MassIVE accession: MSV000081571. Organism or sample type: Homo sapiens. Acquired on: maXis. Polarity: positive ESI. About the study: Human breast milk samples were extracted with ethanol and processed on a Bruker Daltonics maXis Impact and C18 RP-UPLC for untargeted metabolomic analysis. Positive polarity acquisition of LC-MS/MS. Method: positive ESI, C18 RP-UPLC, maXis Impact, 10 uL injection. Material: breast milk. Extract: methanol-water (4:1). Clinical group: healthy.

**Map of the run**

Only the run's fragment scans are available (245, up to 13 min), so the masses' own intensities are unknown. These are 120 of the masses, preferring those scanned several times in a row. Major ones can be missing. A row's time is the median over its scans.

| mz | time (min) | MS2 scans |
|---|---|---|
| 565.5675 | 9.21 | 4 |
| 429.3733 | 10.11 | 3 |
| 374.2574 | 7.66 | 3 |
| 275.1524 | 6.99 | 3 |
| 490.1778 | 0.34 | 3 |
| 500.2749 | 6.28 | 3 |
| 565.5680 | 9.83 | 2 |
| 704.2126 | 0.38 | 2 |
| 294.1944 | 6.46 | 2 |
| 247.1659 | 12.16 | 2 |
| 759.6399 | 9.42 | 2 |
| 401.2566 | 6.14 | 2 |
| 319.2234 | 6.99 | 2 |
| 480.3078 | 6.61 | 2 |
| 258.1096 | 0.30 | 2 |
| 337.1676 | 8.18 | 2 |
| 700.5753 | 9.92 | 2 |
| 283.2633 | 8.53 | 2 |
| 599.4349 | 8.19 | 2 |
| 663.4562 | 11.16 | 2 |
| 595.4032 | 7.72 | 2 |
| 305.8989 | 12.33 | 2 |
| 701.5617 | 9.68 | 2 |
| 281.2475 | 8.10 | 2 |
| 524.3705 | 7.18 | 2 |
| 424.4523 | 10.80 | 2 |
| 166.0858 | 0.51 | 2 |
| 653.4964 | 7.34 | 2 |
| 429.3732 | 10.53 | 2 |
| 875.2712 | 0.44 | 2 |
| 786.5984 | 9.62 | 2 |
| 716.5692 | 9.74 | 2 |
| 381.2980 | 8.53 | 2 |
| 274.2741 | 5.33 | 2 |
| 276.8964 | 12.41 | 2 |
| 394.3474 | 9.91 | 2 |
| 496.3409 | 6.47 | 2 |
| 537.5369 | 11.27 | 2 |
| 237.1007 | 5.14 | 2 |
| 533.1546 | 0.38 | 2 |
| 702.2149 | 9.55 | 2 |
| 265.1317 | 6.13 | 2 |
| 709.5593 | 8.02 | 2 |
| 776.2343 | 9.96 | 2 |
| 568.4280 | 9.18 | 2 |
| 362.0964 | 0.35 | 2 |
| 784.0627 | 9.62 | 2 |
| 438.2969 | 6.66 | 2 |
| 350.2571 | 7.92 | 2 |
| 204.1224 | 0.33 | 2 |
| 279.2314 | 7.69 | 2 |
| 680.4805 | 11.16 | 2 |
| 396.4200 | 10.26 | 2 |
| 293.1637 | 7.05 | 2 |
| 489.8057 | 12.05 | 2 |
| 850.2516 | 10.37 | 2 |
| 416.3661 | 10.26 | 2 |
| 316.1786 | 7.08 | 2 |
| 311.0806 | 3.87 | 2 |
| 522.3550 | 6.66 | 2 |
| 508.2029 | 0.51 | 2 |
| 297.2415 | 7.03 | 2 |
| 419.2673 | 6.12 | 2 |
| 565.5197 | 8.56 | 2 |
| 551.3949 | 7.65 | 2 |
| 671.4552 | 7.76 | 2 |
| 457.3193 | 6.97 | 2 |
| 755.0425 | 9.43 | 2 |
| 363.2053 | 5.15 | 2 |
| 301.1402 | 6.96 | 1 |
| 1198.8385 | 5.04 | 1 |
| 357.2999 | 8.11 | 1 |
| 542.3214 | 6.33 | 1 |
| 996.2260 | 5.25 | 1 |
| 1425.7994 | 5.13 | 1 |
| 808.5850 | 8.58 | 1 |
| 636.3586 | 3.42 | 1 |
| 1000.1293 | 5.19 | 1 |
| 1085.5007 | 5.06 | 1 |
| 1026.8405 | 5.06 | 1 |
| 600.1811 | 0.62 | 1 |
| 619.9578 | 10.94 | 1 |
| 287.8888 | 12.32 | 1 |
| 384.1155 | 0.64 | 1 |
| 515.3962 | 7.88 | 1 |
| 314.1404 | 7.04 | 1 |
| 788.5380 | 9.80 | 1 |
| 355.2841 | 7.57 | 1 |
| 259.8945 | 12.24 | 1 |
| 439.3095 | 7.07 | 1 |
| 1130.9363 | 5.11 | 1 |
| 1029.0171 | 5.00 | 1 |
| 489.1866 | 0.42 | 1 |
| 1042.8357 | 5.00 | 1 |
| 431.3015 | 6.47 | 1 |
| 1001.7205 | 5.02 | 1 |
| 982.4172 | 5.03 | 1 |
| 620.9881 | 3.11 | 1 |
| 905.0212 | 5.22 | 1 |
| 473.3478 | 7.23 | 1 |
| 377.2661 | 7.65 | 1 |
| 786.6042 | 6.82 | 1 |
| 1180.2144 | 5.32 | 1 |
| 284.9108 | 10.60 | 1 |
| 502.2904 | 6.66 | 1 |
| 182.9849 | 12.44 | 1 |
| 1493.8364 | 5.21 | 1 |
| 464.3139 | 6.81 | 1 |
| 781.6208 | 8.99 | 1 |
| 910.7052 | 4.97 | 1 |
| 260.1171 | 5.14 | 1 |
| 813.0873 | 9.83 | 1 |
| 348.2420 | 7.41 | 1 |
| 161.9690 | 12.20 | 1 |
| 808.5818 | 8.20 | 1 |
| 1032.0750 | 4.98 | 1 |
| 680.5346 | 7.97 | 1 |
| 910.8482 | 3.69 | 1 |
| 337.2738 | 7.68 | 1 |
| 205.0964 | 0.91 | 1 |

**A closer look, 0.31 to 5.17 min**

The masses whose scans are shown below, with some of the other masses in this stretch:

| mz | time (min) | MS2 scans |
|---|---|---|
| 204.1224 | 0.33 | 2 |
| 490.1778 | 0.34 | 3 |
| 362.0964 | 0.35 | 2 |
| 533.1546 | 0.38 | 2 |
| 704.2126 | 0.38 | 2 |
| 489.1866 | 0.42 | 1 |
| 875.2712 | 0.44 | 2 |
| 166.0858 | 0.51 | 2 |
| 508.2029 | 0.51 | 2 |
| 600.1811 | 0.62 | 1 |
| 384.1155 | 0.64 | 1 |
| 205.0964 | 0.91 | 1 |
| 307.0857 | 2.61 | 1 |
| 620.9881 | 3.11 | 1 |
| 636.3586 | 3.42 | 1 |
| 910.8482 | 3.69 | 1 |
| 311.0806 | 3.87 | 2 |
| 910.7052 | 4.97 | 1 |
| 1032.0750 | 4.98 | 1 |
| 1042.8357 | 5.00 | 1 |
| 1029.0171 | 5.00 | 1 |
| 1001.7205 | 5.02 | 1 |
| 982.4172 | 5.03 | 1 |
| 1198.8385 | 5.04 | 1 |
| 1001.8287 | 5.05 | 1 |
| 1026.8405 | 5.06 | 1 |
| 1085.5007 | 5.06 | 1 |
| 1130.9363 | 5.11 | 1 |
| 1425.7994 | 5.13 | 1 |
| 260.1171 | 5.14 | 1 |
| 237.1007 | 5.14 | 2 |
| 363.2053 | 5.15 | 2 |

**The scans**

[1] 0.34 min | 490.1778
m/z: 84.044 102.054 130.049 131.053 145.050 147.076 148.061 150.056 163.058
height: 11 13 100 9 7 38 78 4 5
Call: Probably not a sample metabolite as such: magnesium adduct ion, MgC17H30N4O11+. (p = 0.56)

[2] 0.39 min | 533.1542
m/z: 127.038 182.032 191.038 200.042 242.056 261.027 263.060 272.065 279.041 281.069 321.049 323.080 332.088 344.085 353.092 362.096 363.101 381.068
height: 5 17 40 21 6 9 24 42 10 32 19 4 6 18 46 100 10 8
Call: Losses from the precursor: C6H12O6 to 353.092. Candidate ion formulas, none certain: C20H29N4O11S+ 0.18. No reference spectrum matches.

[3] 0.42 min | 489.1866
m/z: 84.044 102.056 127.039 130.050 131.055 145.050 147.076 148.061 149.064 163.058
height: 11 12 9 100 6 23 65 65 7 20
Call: Low-mass fragments fit 130.050 C5H8NO3+, 127.039 C6H7O3+, 84.044 C4H6NO+. Formula: undetermined. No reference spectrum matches.

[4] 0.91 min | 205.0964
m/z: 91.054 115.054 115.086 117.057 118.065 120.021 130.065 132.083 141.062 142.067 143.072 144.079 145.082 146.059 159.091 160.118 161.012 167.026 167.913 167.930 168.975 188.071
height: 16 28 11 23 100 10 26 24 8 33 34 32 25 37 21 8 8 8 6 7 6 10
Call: Ion C11H13N2O2+, likely [M+H]+ of C11H12N2O2; structure open. This scan alone may not settle the call. (p = 0.92).
Fragment ions:
91.054 = C7H7+
115.054 = C9H7+ (loss of C2H6N2O2)
117.057 = C8H7N+•
118.065 = C8H8N+ (loss of C3H5NO2)
120.021 = C7H4O2+•
130.065 = C9H8N+ (loss of C2H5NO2)
159.091 = C10H11N2+ (loss of CH2O2)
188.071 = C11H10NO2+ (loss of NH3)

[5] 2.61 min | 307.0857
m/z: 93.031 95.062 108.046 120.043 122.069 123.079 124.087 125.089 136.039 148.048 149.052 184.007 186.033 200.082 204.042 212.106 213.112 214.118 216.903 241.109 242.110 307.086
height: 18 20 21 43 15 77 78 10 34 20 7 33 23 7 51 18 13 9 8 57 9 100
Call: Likely Cc1cc(C)nc(NS(=O)(=O)c2ccc(NC=O)cc2)n1 (C13H14N4O3S, [M+H]+). (p = 0.70).
Fragment ions:
120.043 = C5H4N4+•
123.079 = C6H9N3+•
124.087 = C6H10N3+
136.039 = C7H6NO2+
184.007 = C7H6NO3S+
186.033 = C6H8N3O2S+
200.082 = C11H10N3O+
212.106 = C12H12N4+•
241.109 = C13H13N4O+ (loss of H2O2S)
307.086 = precursor
Ranked candidates for C13H14N4O3S [M+H]+:
Cc1cc(C)nc(NS(=O)(=O)c2ccc(NC=O)cc2)n1 0.70
other 0.30

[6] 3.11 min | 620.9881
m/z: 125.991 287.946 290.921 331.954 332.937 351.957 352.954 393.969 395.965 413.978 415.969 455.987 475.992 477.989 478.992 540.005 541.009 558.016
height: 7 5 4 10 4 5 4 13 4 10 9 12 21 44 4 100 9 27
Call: Reads as inorganic or metal-containing ion. (p = 0.80)

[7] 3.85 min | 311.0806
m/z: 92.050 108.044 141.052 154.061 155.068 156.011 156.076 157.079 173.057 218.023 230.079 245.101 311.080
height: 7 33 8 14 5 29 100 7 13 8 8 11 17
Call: Likely Sulfadimethoxine, COc1cc(NS(=O)(=O)c2ccc(N)cc2)nc(OC)n1 (C12H14N4O4S, [M+H]+). (p = 0.78).
Fragment ions:
92.050 = C6H6N+
108.044 = C6H6NO+
154.061 = C6H8N3O2+
156.011 = C6H6NO2S+
156.076 = C6H10N3O2+
173.057 = C9H7N3O+•
218.023 = C6H8N3O4S+ (loss of C6H7N)
311.080 = precursor
Ranked candidates for C12H14N4O4S [M+H]+:
Sulfadimethoxine, COc1cc(NS(=O)(=O)c2ccc(N)cc2)nc(OC)n1 0.78
sulphamoprine, COc1cc(OC)nc(NS(=O)(=O)c2ccc(N)cc2)n1 0.09
Sulfadoxine, COc1ncnc(NS(=O)(=O)c2ccc(N)cc2)c1OC 0.05
other 0.08

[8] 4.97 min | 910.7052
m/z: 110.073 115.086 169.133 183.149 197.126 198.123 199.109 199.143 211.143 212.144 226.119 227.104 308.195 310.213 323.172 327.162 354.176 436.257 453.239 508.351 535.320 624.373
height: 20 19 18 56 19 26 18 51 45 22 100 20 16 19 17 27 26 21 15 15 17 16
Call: Low-mass fragments fit 115.086 C5H11N2O+. Formula: undetermined. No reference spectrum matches.

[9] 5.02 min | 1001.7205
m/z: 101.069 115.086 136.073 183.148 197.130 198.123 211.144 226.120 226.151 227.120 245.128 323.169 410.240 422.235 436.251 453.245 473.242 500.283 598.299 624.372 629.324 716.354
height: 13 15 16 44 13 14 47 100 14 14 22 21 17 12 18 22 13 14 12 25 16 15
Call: Low-mass fragments fit 115.086 C5H11N2O+. Formula: undetermined. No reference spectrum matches.

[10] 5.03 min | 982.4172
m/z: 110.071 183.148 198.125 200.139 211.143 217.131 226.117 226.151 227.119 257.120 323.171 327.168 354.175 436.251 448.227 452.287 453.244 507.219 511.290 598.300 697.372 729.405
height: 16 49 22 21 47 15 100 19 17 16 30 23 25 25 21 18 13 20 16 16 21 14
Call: Low-mass fragments fit 110.071 C5H8N3+. Often a marker: 110.071 (histidine immonium); isomers are possible. Formula: undetermined. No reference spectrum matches.

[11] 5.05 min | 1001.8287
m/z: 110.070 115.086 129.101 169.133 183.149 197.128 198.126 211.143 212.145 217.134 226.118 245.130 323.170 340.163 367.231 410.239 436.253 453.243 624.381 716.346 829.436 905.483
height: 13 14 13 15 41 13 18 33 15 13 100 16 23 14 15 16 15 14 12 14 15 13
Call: Low-mass fragments fit 169.133 C9H17N2O+, 115.086 C5H11N2O+. Formula: undetermined. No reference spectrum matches.

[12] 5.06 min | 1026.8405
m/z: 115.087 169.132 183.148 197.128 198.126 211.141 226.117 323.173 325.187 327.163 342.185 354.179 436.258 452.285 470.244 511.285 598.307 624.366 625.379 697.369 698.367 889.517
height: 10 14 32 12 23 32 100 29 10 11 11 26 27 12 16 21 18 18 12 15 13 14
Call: Low-mass fragments fit 115.087 C5H11N2O+. Formula: undetermined. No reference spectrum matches.

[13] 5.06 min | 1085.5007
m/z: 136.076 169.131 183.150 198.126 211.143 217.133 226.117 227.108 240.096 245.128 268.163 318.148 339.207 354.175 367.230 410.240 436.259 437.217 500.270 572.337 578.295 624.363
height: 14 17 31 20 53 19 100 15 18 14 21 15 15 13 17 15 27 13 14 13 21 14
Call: Low-mass fragments fit 136.076 C8H10NO+. Formula: undetermined. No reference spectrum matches.

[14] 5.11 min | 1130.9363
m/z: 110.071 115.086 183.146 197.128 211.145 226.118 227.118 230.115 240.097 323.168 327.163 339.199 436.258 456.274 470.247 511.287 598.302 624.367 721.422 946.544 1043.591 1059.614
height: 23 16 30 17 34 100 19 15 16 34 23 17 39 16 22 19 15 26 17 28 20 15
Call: Low-mass fragments fit 115.086 C5H11N2O+, 110.071 C5H8N3+. Often a marker: 110.071 (histidine immonium); isomers are possible. Formula: undetermined. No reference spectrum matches.

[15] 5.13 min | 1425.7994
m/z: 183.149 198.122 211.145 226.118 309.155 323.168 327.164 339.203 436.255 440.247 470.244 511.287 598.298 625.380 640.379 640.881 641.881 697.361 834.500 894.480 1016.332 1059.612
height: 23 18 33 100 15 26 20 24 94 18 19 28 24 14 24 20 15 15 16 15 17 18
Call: Formula: undetermined. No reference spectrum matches.

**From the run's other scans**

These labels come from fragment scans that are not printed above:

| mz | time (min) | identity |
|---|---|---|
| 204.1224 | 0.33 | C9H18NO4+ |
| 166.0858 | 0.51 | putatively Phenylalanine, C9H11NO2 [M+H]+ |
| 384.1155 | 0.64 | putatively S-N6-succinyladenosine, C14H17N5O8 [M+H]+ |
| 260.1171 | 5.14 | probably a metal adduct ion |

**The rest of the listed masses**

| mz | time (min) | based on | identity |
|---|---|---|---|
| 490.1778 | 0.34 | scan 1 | probably a magnesium adduct ion |
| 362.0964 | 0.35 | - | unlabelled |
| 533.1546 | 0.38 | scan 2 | unlabelled |
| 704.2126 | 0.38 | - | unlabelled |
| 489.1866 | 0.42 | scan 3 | unlabelled |
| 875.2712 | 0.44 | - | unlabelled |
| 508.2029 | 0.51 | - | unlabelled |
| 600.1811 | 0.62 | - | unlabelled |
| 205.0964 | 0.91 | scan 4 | probably C11H12N2O2 [M+H]+ |
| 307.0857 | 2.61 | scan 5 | likely Cc1cc(C)nc(NS(=O)(=O)c2ccc(NC=O)cc2)n1, C13H14N4O3S [M+H]+ |
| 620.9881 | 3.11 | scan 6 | probably an inorganic or metal-containing ion |
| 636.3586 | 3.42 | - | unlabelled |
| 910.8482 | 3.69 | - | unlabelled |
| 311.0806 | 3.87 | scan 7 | likely Sulfadimethoxine, C12H14N4O4S [M+H]+, often an added standard |
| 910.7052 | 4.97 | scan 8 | unlabelled |
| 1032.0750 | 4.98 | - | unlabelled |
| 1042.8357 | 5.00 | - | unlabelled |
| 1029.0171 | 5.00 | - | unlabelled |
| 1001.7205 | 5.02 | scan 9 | unlabelled |
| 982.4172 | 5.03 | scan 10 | unlabelled |
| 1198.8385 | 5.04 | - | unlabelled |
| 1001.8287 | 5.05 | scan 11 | unlabelled |
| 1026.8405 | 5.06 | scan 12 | unlabelled |
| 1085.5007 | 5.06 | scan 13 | unlabelled |
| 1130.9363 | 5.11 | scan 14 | unlabelled |
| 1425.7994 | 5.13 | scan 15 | unlabelled |
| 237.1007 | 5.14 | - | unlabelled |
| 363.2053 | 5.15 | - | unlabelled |